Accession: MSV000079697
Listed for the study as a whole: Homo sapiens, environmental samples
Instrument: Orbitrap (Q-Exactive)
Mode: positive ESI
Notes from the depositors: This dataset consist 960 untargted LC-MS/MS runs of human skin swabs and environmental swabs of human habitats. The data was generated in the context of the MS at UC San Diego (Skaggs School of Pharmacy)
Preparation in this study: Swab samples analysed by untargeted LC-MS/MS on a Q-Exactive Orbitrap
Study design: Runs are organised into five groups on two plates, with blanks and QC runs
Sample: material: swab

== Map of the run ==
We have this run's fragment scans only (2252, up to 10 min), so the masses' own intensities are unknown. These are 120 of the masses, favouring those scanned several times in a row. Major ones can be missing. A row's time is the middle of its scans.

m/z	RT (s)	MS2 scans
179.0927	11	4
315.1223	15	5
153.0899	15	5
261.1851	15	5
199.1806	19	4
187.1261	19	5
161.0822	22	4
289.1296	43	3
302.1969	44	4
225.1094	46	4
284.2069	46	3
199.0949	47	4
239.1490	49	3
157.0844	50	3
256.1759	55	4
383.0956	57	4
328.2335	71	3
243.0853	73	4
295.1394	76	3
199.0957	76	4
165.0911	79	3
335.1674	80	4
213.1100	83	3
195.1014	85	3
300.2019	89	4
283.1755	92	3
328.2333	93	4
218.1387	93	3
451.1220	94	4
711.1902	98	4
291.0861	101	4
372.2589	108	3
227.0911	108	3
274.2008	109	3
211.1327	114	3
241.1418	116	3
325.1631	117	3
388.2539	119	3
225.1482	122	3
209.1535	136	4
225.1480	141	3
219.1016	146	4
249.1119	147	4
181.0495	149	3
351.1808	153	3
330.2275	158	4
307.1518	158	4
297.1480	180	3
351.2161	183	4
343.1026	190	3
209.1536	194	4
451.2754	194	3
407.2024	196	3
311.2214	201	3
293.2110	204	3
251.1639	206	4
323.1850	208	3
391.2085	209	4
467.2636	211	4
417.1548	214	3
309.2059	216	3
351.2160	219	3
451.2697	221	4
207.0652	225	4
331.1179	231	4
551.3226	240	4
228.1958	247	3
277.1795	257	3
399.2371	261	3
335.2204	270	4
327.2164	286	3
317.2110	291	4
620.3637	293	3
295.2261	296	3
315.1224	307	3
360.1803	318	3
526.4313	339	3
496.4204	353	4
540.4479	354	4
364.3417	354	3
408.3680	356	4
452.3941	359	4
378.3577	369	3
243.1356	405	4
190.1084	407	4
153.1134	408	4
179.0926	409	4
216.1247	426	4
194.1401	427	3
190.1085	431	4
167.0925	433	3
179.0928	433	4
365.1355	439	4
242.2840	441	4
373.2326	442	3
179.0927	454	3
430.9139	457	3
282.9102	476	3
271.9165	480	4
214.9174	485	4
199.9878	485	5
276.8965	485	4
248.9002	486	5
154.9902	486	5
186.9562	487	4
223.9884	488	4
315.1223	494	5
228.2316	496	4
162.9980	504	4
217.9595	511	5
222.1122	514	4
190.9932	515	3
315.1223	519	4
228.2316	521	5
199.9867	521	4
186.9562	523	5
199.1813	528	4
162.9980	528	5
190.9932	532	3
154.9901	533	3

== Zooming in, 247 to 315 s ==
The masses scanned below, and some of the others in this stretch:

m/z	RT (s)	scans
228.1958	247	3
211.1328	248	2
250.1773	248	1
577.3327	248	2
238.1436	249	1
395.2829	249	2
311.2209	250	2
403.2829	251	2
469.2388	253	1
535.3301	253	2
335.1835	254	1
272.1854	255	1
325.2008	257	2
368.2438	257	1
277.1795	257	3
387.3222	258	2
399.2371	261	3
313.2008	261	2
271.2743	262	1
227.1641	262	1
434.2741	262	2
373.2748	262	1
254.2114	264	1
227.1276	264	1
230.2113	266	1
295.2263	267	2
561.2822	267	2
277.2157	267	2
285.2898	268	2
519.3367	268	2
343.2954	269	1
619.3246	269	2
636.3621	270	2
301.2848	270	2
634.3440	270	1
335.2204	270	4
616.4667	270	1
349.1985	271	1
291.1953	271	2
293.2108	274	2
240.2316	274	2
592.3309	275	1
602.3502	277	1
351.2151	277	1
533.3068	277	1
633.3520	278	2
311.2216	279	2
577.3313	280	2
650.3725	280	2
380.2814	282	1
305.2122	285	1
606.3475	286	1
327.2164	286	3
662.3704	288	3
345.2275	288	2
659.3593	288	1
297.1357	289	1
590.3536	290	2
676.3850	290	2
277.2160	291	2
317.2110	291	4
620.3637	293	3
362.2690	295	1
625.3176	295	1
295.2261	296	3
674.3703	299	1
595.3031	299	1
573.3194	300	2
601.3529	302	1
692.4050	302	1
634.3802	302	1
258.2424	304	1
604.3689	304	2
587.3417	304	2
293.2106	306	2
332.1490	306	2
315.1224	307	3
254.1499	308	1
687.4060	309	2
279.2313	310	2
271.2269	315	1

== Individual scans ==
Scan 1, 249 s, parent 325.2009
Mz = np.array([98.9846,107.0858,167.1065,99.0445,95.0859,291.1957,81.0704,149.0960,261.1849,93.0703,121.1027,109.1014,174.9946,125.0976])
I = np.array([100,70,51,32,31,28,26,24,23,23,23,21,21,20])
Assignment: Tentative composition C18H29O5+. (p = 0.81).
Annotated peaks: 81.0704 C6H9+; 93.0703 C7H9+; 95.0859 C7H11+; 99.0445 C5H7O2+; 107.0858 C8H11+; 109.1014 C8H13+; 149.0960 C10H13O+ (loss of C8H16O4); 167.1065 C10H15O2+ (loss of C8H14O3); 261.1849 C17H25O2+ (loss of CH2O2 + H2O)

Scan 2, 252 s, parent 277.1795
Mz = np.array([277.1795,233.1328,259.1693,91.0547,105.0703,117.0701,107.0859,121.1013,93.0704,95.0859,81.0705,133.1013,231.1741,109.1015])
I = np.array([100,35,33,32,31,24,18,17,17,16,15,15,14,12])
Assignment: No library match. Formula: undetermined. Neutral losses: H2O to 259.1693, CH2O2 to 231.1741. Low-mass fragments fit 133.1013 C10H13+, 121.1013 C9H13+, 117.0701 C9H9+, 109.1015 C8H13+, 107.0859 C8H11+, 105.0703 C8H9+, 95.0859 C7H11+, 93.0704 C7H9+, 91.0547 C7H7+, 81.0705 C6H9+.

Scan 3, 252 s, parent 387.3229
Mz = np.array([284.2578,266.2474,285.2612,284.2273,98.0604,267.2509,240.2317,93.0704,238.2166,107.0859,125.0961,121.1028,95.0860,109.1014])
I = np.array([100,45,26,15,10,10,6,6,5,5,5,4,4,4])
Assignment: C21H43N2O4+; most likely C21H42N2O4 as [M+H]+. No structure assigned. (p = 0.79).
Annotated peaks: 93.0704 C7H9+; 95.0860 C7H11+; 98.0604 C5H8NO+; 107.0859 C8H11+; 109.1014 C8H13+; 238.2166 C15H28NO+ (loss of C6H15NO3); 240.2317 C15H30NO+ (loss of C6H13NO3); 266.2474 C17H32NO+ (loss of C4H11NO3); 284.2578 C17H34NO2+ (loss of C4H9NO2)
Structure candidates for C21H42N2O4 [M+H]+, most likely first: CCCCCCCCCCCC(O)CC(=O)NCCC[N+](C)(C)CC(=O)[O-] (in silico), p=0.07; C[N+](C)(CCCNC(=O)CCCCCCCCCCCCCO)CC(=O)[O-] (in silico), p=0.03; other, p=0.90

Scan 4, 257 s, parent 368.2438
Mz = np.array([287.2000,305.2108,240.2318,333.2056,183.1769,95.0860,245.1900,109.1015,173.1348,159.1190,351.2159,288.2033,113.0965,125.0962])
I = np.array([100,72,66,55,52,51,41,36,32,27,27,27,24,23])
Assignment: Ion formula C20H34NO5+; adduct and structure open. (p = 0.93).
Annotated peaks: 95.0860 C7H11+; 109.1015 C8H13+; 113.0965 C7H13O+; 240.2318 C15H30NO+ (loss of C5H4O4); 245.1900 C17H25O+ (loss of C3H9NO4); 287.2000 C19H27O2+; 305.2108 C19H29O3+ (loss of CH5NO2); 333.2056 C20H29O4+ (loss of H2O + NH3); 351.2159 C20H31O5+ (loss of NH3)

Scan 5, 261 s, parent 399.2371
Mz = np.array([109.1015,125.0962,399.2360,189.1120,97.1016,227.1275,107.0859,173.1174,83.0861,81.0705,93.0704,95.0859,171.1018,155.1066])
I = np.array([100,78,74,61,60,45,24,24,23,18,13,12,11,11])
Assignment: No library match. Tentative formulas, best first: C21H35O7+ 0.80. If C21H35O7+: peaks explained: 227.1275 C12H19O4+, 189.1120 C9H17O4+, 173.1174 C9H17O3+, 171.1018 C9H15O3+, 155.1066 C9H15O2+, 109.1015 C8H13+, 107.0859 C8H11+, 97.1016 C7H13+, 95.0859 C7H11+, 93.0704 C7H9+, 83.0861 C6H11+, 81.0705 C6H9+.

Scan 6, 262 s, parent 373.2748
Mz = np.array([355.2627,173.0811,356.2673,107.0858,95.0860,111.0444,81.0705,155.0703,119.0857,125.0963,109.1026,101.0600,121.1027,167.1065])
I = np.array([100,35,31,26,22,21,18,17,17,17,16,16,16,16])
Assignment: Likely cholic acid, CC(CCC(=O)O)C1CCC2C3C(O)CC4CC(O)CCC4(C)C3CC(O)C12C or a close isomer (C24H40O5, [M+H-2H2O]+). (p = 0.81).
Annotated peaks: 81.0705 C6H9+; 95.0860 C7H11+; 101.0600 C5H9O2+; 107.0858 C8H11+; 111.0444 C6H7O2+; 119.0857 C9H11+; 155.0703 C8H11O3+; 167.1065 C10H15O2+; 355.2627 C24H35O2+ (loss of H2O)
Structure candidates, most likely first: cholic acid, CC(CCC(=O)O)C1CCC2C3C(O)CC4CC(O)CCC4(C)C3CC(O)C12C as [M+H-2H2O]+, p=0.17; Apocholic acid, CC(CCC(=O)O)C1CCC2=C3CCC4CC(O)CCC4(C)C3CC(O)C21C as [M+H-H2O]+, p=0.05; other, p=0.78

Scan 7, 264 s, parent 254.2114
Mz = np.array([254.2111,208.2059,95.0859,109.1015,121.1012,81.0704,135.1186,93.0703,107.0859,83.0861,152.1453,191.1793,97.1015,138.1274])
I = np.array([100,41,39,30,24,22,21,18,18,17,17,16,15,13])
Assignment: Ion formula C15H28NO2+; adduct and structure open. (p = 0.99).
Annotated peaks: 81.0704 C6H9+ (loss of C9H19NO2); 83.0861 C6H11+ (loss of C9H17NO2); 93.0703 C7H9+ (loss of C8H19NO2); 95.0859 C7H11+ (loss of C8H17NO2); 97.1015 C7H13+ (loss of C8H15NO2); 107.0859 C8H11+ (loss of C7H17NO2); 109.1015 C8H13+ (loss of C7H15NO2); 121.1012 C9H13+ (loss of C6H15NO2); 138.1274 C9H16N+ (loss of C6H12O2); 191.1793 C14H23+ (loss of CH5NO2); 208.2059 C14H26N+ (loss of CH2O2); 254.2111 precursor

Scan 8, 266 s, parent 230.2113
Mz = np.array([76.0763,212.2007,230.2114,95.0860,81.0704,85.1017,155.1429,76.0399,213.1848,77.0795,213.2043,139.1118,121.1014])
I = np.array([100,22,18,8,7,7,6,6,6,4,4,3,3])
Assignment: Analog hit: a known compound | CCCCCCCCCCCCCCCC(=O)NCC(C)O | [M+H]+ | delta -84.0939 | -C6H12. That gives C13H27NO2 ([M+H]+). Most simply C6H12 fewer (shorter chain), position undetermined. The formula is firmer than the structure.
Annotated peaks: 76.0763 C3H10NO+ (loss of C10H18O); 81.0704 C6H9+; 85.1017 C6H13+ (loss of C7H15NO2); 95.0860 C7H11+; 212.2007 C13H26NO+ (loss of H2O); 230.2114 precursor

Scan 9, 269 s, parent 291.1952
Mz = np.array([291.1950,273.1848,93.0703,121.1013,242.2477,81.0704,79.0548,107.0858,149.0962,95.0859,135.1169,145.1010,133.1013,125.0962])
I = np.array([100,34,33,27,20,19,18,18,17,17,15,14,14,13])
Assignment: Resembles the [M+H-2H2O]+ spectrum of FA 18:2;O3 (m/z 293.2111); the precursor differs by -H2. Ion formula C18H27O3+. The link is tentative.
Annotated peaks: 79.0548 C6H7+; 81.0704 C6H9+; 93.0703 C7H9+ (loss of C11H18O3); 95.0859 C7H11+ (loss of C11H16O3); 107.0858 C8H11+ (loss of C10H16O3); 121.1013 C9H13+ (loss of C9H14O3); 133.1013 C10H13+ (loss of C8H14O3); 135.1169 C10H15+ (loss of C8H12O3); 145.1010 C11H13+ (loss of C7H14O3); 149.0962 C10H13O+ (loss of C8H14O2); 273.1848 C18H25O2+ (loss of H2O); 291.1950 precursor

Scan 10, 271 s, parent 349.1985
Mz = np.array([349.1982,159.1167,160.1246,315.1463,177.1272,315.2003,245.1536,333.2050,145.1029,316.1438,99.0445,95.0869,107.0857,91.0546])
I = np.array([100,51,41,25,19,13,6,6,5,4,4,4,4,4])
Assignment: C18H30NaO5+; most likely C18H30O5 as [M+Na]+. No structure assigned. (p = 0.97).
Annotated peaks: 91.0546 C7H7+; 99.0445 C5H7O2+; 107.0857 C8H11+; 159.1167 C12H15+; 160.1246 C12H16+•; 177.1272 C12H17O+ (loss of C6H13NaO4); 245.1536 C16H21O2+; 349.1982 precursor

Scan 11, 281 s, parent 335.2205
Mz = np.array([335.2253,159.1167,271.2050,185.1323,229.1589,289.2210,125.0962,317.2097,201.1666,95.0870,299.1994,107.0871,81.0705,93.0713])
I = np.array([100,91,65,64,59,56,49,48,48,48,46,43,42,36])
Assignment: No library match. Tentative formulas, best first: C20H31O4+ 0.64. If C20H31O4+: peaks explained: 271.2050 C19H27O+, 229.1589 C16H21O+, 185.1323 C14H17+, 159.1167 C12H15+, 81.0705 C6H9+. Neutral losses: H2O to 317.2097, 2 H2O to 299.1994, CH2O2 + H2O to 271.2050.

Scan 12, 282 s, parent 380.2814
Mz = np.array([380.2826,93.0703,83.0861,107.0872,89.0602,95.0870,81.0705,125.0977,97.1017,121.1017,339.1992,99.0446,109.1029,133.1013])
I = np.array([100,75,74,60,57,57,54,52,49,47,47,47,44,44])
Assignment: Tentative composition C22H38NO4+. Another ion of the same compound would help confirm this.

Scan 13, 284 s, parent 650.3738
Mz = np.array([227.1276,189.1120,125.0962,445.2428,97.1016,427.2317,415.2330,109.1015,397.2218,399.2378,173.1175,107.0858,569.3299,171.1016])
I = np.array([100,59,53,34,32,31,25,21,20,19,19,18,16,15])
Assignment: Tentative composition C31H56NO13+.
Annotated peaks: 97.1016 C7H13+; 107.0858 C8H11+; 109.1015 C8H13+; 171.1016 C9H15O3+; 173.1175 C9H17O3+; 189.1120 C9H17O4+; 227.1276 C12H19O4+; 397.2218 C21H33O7+; 399.2378 C21H35O7+; 415.2330 C21H35O8+; 427.2317 C22H35O8+; 445.2428 C22H37O9+

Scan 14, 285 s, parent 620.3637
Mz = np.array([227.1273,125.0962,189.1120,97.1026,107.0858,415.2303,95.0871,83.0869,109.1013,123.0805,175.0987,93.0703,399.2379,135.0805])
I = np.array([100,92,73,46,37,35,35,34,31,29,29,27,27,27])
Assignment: Tentative composition C30H54NO12+. (p = 0.88).
Annotated peaks: 93.0703 C7H9+; 107.0858 C8H11+; 109.1013 C8H13+; 175.0987 C11H13NO+•; 189.1120 C9H17O4+; 227.1273 C12H19O4+; 399.2379 C21H35O7+

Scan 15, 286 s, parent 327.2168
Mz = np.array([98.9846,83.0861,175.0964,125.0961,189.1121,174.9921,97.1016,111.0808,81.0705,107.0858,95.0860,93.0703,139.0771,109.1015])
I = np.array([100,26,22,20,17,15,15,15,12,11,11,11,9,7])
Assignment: Tentative composition C18H31O5+. A better scan would help confirm this. (p = 0.82).
Annotated peaks: 81.0705 C6H9+; 83.0861 C6H11+; 93.0703 C7H9+; 95.0860 C7H11+; 97.1016 C7H13+; 107.0858 C8H11+; 109.1015 C8H13+; 111.0808 C7H11O+; 175.0964 C8H15O4+ (loss of C10H16O); 189.1121 C9H17O4+ (loss of C9H14O)

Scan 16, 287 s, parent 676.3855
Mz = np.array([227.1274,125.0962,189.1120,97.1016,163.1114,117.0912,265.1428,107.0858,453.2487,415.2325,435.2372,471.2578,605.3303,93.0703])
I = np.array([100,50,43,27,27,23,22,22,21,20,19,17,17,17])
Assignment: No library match. Tentative formulas, best first: C40H54NO8+ 0.26. Low-mass fragments fit 117.0912 C6H13O2+, 107.0858 C8H11+, 97.1016 C7H13+, 93.0703 C7H9+.

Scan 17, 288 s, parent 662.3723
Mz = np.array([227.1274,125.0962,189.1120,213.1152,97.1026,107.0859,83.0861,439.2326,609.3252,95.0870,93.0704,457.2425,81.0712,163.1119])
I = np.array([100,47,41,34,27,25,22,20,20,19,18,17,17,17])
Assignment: Tentative composition C32H56NO13+. A better scan would help confirm this. (p = 0.75).
Annotated peaks: 83.0861 C6H11+; 93.0704 C7H9+; 107.0859 C8H11+; 163.1119 C11H15O+; 189.1120 C9H17O4+; 213.1152 C14H15NO+•; 227.1274 C12H19O4+; 439.2326 C23H35O8+; 457.2425 C23H37O9+; 609.3252 C32H49O11+ (loss of 2 H2O + NH3)

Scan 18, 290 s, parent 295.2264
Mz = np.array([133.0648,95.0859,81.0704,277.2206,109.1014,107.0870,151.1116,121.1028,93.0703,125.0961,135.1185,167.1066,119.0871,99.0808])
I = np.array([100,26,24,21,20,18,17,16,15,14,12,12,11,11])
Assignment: C18H31O3+; most likely C18H30O3 as [M+H]+. No structure assigned. (p = 0.92).
Annotated peaks: 81.0704 C6H9+; 93.0703 C7H9+; 95.0859 C7H11+; 99.0808 C6H11O+ (loss of C12H20O2); 109.1014 C8H13+ (loss of C10H18O3); 133.0648 C9H9O+; 151.1116 C10H15O+ (loss of C8H16O2); 167.1066 C10H15O2+ (loss of C8H16O)

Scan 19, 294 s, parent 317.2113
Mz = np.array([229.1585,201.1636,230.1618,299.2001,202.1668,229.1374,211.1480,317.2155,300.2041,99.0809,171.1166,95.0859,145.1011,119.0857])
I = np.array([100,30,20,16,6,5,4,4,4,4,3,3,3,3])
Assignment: Ion formula C20H29O3+; adduct and structure open. (p = 1.00).
Annotated peaks: 201.1636 C15H21+ (loss of C5H8O3); 211.1480 C16H19+ (loss of C4H10O3); 229.1585 C16H21O+ (loss of C4H8O2); 299.2001 C20H27O2+ (loss of H2O); 317.2155 precursor

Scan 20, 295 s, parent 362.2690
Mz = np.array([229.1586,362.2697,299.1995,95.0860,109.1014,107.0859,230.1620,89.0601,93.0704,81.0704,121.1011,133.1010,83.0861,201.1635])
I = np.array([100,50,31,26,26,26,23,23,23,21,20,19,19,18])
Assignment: C22H36NO3+; most likely C22H32O3 as [M+NH4]+. No structure assigned. (p = 0.84).
Annotated peaks: 81.0704 C6H9+; 83.0861 C6H11+; 93.0704 C7H9+; 95.0860 C7H11+; 107.0859 C8H11+; 109.1014 C8H13+; 121.1011 C9H13+; 133.1010 C10H13+; 201.1635 C15H21+ (loss of C7H15NO3); 229.1586 C16H21O+ (loss of C6H15NO2); 362.2697 precursor

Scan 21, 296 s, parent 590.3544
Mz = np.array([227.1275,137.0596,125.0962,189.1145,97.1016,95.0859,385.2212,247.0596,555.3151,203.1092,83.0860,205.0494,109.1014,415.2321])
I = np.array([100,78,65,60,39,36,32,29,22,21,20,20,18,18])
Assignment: Ion formula C29H52NO11+; adduct and structure open. (p = 0.93).
Annotated peaks: 83.0860 C6H11+; 95.0859 C7H11+; 97.1016 C7H13+; 109.1014 C8H13+; 137.0596 C8H9O2+; 189.1145 C12H15NO+•; 205.0494 C11H9O4+; 227.1275 C12H19O4+; 247.0596 C13H11O5+; 385.2212 C20H33O7+; 415.2321 C21H35O8+ (loss of C8H17NO3); 555.3151 C29H47O10+ (loss of H2O + NH3)

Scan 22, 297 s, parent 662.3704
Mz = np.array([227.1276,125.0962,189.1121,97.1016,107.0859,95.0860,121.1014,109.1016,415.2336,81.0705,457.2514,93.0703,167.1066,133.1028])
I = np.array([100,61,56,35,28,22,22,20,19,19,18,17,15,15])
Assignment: Tentative composition C32H56NO13+. A better scan would help confirm this. (p = 0.54).
Annotated peaks: 81.0705 C6H9+; 93.0703 C7H9+; 95.0860 C7H11+; 97.1016 C7H13+; 107.0859 C8H11+; 109.1016 C8H13+; 121.1014 C9H13+; 167.1066 C10H15O2+; 189.1121 C9H17O4+; 227.1276 C12H19O4+; 415.2336 C21H35O8+

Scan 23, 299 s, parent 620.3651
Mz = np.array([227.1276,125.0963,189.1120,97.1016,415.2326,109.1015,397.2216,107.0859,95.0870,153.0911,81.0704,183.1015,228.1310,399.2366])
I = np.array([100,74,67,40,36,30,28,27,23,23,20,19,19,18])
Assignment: Tentative composition C30H54NO12+.
Annotated peaks: 81.0704 C6H9+; 97.1016 C7H13+; 107.0859 C8H11+; 109.1015 C8H13+; 153.0911 C9H13O2+; 183.1015 C10H15O3+; 189.1120 C9H17O4+; 227.1276 C12H19O4+; 397.2216 C21H33O7+; 399.2366 C21H35O7+; 415.2326 C21H35O8+

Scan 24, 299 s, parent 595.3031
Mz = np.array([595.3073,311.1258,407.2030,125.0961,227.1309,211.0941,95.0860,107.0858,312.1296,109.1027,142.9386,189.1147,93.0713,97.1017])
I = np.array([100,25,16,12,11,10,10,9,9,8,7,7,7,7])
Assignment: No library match. Formula: undetermined. Low-mass fragments fit 107.0858 C8H11+, 97.1017 C7H13+, 95.0860 C7H11+.

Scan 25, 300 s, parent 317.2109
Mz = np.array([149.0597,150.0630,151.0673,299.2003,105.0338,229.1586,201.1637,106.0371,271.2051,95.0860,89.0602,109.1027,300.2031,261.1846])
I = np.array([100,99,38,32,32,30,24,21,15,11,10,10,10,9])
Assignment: Ion formula C20H29O3+; adduct and structure open. (p = 0.99).
Annotated peaks: 95.0860 C7H11+; 105.0338 C7H5O+; 149.0597 C9H9O2+ (loss of C11H20O); 201.1637 C15H21+ (loss of C5H8O3); 229.1586 C16H21O+ (loss of C4H8O2); 261.1846 C17H25O2+ (loss of C3H4O); 271.2051 C19H27O+ (loss of CH2O2); 299.2003 C20H27O2+ (loss of H2O)

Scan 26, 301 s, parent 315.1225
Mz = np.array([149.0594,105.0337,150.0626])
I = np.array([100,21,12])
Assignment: Likely Diethylene glycol dibenzoate, O=C(OCCOCCOC(=O)c1ccccc1)c1ccccc1 or a close isomer (C18H18O5, [M+H]+). (p = 0.89).
Annotated peaks: 105.0337 C7H5O+; 149.0594 C9H9O2+ (loss of C9H10O3)
Structure candidates for C18H18O5 [M+H]+, most likely first: Diethylene glycol dibenzoate, O=C(OCCOCCOC(=O)c1ccccc1)c1ccccc1, p=0.42; other, p=0.58

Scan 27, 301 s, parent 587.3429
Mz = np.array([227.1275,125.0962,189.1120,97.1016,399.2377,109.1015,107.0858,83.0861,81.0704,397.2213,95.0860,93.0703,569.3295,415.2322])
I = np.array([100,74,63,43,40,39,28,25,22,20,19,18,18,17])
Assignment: Tentative composition C30H51O11+.
Annotated peaks: 81.0704 C6H9+; 83.0861 C6H11+; 93.0703 C7H9+; 95.0860 C7H11+; 97.1016 C7H13+; 107.0858 C8H11+; 109.1015 C8H13+; 189.1120 C9H17O4+; 227.1275 C12H19O4+; 397.2213 C21H33O7+ (loss of C9H18O4); 399.2377 C21H35O7+ (loss of C9H16O4); 415.2322 C21H35O8+ (loss of C9H16O3)

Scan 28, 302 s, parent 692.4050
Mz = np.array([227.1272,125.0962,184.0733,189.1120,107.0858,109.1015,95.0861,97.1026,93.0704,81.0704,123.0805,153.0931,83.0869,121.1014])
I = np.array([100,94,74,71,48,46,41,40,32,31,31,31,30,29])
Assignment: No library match. Formula: undetermined. Low-mass fragments fit 121.1014 C9H13+, 109.1015 C8H13+, 107.0858 C8H11+, 95.0861 C7H11+, 93.0704 C7H9+, 81.0704 C6H9+.

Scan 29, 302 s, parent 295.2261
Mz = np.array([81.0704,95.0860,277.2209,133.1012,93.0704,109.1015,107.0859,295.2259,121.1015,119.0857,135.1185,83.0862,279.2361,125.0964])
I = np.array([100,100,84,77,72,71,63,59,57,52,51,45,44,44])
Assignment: Ion formula C18H31O3+; adduct and structure open. (p = 1.00).
Annotated peaks: 81.0704 C6H9+; 83.0862 C6H11+; 93.0704 C7H9+; 95.0860 C7H11+; 107.0859 C8H11+ (loss of C10H20O3); 109.1015 C8H13+ (loss of C10H18O3); 119.0857 C9H11+ (loss of C9H20O3); 121.1015 C9H13+ (loss of C9H18O3); 133.1012 C10H13+ (loss of C8H18O3); 295.2259 precursor

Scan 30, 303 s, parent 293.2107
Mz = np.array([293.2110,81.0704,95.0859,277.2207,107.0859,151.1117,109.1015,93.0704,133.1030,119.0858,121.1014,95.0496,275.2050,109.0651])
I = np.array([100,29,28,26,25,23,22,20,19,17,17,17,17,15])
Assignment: C18H29O3+; most likely C18H28O3 as [M+H]+. No structure assigned. (p = 0.88).
Annotated peaks: 81.0704 C6H9+; 93.0704 C7H9+; 95.0496 C6H7O+ (loss of C12H22O2); 95.0859 C7H11+ (loss of C11H18O3); 107.0859 C8H11+ (loss of C10H18O3); 109.0651 C7H9O+ (loss of C11H20O2); 109.1015 C8H13+ (loss of C10H16O3); 119.0858 C9H11+ (loss of C9H18O3); 121.1014 C9H13+ (loss of C9H16O3); 151.1117 C10H15O+ (loss of C8H14O2); 293.2110 precursor

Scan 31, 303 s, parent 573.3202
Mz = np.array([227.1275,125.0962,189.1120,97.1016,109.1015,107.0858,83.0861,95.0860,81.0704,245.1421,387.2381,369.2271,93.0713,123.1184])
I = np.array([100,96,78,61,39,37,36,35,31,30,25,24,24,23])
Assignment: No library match. Tentative formulas, best first: C28H49N2O8S+ 0.16. Low-mass fragments fit 109.1015 C8H13+, 107.0858 C8H11+, 97.1016 C7H13+, 95.0860 C7H11+, 83.0861 C6H11+, 81.0704 C6H9+.

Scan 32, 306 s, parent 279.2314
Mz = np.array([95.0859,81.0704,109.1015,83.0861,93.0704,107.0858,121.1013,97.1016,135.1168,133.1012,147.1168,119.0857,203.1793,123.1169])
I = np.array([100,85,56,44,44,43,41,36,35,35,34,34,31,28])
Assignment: Likely the lipid FA 18:3 (C18H30O2, [M+H]+). (p = 0.78).
Annotated peaks: 81.0704 C6H9+ (loss of C12H22O2); 83.0861 C6H11+ (loss of C12H20O2); 93.0704 C7H9+ (loss of C11H22O2); 95.0859 C7H11+ (loss of C11H20O2); 97.1016 C7H13+ (loss of C11H18O2); 107.0858 C8H11+ (loss of C10H20O2); 109.1015 C8H13+ (loss of C10H18O2); 119.0857 C9H11+ (loss of C9H20O2); 121.1013 C9H13+ (loss of C9H18O2); 123.1169 C9H15+ (loss of C9H16O2); 133.1012 C10H13+ (loss of C8H18O2); 135.1168 C10H15+ (loss of C8H16O2); 147.1168 C11H15+ (loss of C7H16O2); 203.1793 C15H23+ (loss of C3H8O2)

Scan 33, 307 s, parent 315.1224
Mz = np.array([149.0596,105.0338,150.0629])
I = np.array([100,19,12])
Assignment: Likely Diethylene glycol dibenzoate, O=C(OCCOCCOC(=O)c1ccccc1)c1ccccc1 or a close isomer (C18H18O5, [M+H]+). (p = 0.89).
Annotated peaks: 105.0338 C7H5O+; 149.0596 C9H9O2+ (loss of C9H10O3)
Structure candidates for C18H18O5 [M+H]+, most likely first: Diethylene glycol dibenzoate, O=C(OCCOCCOC(=O)c1ccccc1)c1ccccc1, p=0.42; other, p=0.58

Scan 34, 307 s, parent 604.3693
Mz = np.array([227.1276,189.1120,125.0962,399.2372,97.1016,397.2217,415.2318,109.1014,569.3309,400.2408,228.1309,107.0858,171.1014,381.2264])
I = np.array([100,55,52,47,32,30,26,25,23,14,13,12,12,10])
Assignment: Tentative composition C30H54NO11+.
Annotated peaks: 97.1016 C7H13+; 107.0858 C8H11+; 109.1014 C8H13+; 171.1014 C9H15O3+; 189.1120 C9H17O4+; 227.1276 C12H19O4+; 381.2264 C21H33O6+; 397.2217 C21H33O7+; 399.2372 C21H35O7+; 415.2318 C21H35O8+ (loss of C9H19NO3); 569.3309 C30H49O10+ (loss of H2O + NH3)

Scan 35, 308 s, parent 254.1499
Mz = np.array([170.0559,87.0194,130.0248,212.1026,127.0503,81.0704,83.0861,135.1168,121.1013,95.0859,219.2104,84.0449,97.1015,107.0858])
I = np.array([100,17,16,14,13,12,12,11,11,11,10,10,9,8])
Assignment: C12H20N3O3+; most likely C12H19N3O3 as [M+H]+. No structure assigned. (p = 0.94).
Annotated peaks: 81.0704 C6H9+ (loss of C6H11N3O3); 83.0861 C6H11+ (loss of C6H9N3O3); 84.0449 C4H6NO+ (loss of C8H14N2O2); 87.0194 C2H3N2O2+ (loss of C10H17NO); 95.0859 C7H11+ (loss of C5H9N3O3); 97.1015 C7H13+ (loss of C5H7N3O3); 107.0858 C8H11+ (loss of C4H9N3O3); 121.1013 C9H13+ (loss of C3H7N3O3); 127.0503 C5H7N2O2+ (loss of C7H13NO); 130.0248 C3H4N3O3+ (loss of C9H16); 135.1168 C10H15+ (loss of C2H5N3O3); 170.0559 C6H8N3O3+ (loss of C6H12); 212.1026 C9H14N3O3+ (loss of C3H6)

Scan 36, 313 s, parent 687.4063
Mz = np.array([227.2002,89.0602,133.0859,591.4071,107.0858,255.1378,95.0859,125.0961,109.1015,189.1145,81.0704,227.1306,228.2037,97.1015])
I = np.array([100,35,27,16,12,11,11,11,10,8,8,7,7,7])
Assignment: Tentative composition C35H55N6O8+. The call may need more than this one scan. (p = 0.57).
Annotated peaks: 81.0704 C6H9+; 95.0859 C7H11+; 97.1015 C7H13+; 107.0858 C8H11+; 109.1015 C8H13+; 189.1145 C10H13N4+; 227.2002 C14H27O2+; 255.1378 C17H19O2+

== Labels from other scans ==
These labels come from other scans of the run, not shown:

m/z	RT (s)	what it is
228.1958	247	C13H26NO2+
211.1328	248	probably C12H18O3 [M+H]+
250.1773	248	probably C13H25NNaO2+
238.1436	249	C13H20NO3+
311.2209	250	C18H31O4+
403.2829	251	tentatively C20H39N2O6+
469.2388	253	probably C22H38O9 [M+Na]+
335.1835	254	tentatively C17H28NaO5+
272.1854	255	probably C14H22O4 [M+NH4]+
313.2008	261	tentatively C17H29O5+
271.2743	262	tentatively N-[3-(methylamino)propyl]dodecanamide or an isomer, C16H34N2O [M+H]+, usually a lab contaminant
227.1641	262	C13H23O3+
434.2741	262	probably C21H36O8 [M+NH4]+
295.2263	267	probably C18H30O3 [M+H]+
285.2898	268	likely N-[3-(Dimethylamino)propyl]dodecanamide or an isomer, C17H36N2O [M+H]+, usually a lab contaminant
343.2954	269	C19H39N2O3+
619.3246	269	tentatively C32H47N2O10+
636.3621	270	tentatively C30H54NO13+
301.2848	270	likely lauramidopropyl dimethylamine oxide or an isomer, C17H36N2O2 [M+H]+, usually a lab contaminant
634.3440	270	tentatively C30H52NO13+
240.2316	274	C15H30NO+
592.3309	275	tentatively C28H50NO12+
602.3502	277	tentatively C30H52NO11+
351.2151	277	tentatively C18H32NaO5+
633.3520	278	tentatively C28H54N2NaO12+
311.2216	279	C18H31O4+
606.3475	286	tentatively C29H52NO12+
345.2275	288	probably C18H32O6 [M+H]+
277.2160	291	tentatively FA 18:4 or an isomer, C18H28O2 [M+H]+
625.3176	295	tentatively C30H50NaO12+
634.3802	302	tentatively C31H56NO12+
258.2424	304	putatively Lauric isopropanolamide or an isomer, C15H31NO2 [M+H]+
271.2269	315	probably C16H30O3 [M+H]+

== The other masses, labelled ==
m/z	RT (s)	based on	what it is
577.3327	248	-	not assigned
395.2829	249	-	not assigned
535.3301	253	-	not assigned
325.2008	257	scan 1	tentatively C18H29O5+
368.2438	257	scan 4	C20H34NO5+
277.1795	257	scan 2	not assigned
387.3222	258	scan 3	probably C21H42N2O4 [M+H]+
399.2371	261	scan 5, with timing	probably [M+H-H2O]+ of the molecule that gives 434.2741 (C21H36O8)
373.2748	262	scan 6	likely cholic acid or an isomer, C24H40O5 [M+H-2H2O]+
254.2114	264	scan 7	C15H28NO2+
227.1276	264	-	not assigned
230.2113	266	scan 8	probably C13H27NO2 [M+H]+
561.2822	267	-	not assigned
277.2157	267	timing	probably [M+H-H2O]+ of the molecule that gives 295.2263 (C18H30O3)
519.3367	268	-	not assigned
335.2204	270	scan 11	not assigned
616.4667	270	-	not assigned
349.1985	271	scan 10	probably C18H30O5 [M+Na]+
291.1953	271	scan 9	C18H27O3+
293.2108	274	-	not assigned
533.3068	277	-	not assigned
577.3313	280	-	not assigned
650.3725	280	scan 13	tentatively C31H56NO13+
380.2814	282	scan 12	tentatively C22H38NO4+
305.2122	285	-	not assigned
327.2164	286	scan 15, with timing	probably [M+H-H2O]+ of the molecule that gives 345.2275 (C18H32O6)
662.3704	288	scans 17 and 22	tentatively C32H56NO13+
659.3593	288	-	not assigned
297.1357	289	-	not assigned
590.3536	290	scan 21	C29H52NO11+
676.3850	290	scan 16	not assigned
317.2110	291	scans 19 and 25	C20H29O3+
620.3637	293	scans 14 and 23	tentatively C30H54NO12+
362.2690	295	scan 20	probably C22H32O3 [M+NH4]+
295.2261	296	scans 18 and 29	probably C18H30O3 [M+H]+
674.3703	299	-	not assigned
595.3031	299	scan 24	not assigned
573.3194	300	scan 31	not assigned
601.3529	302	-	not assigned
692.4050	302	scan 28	not assigned
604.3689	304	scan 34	tentatively C30H54NO11+
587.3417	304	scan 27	tentatively C30H51O11+
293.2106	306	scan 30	probably C18H28O3 [M+H]+
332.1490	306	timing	probably [M+NH4]+ of the molecule that gives 315.1224 (likely Diethylene glycol dibenzoate or an isomer), usually a lab contaminant
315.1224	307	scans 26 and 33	likely Diethylene glycol dibenzoate or an isomer, C18H18O5 [M+H]+, usually a lab contaminant
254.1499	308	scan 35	probably C12H19N3O3 [M+H]+
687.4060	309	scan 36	tentatively C35H55N6O8+
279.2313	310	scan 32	likely FA 18:3, C18H30O2 [M+H]+

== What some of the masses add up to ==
- At 262 s, 2 masses probably come from one molecule, C21H36O8: 434.2741 [M+NH4]+ and 399.2371 [M+H-H2O]+.
- At 267 s, 2 masses probably come from one molecule, C18H30O3: 295.2263 [M+H]+ and 277.2157 [M+H-H2O]+.
- At 288 s, 2 masses probably come from one molecule, C18H32O6: 345.2275 [M+H]+ and 327.2164 [M+H-H2O]+.
- At 307 s, 2 masses probably come from one molecule, likely Diethylene glycol dibenzoate or an isomer (C18H18O5), usually a lab contaminant: 315.1224 [M+H]+ and 332.1490 [M+NH4]+.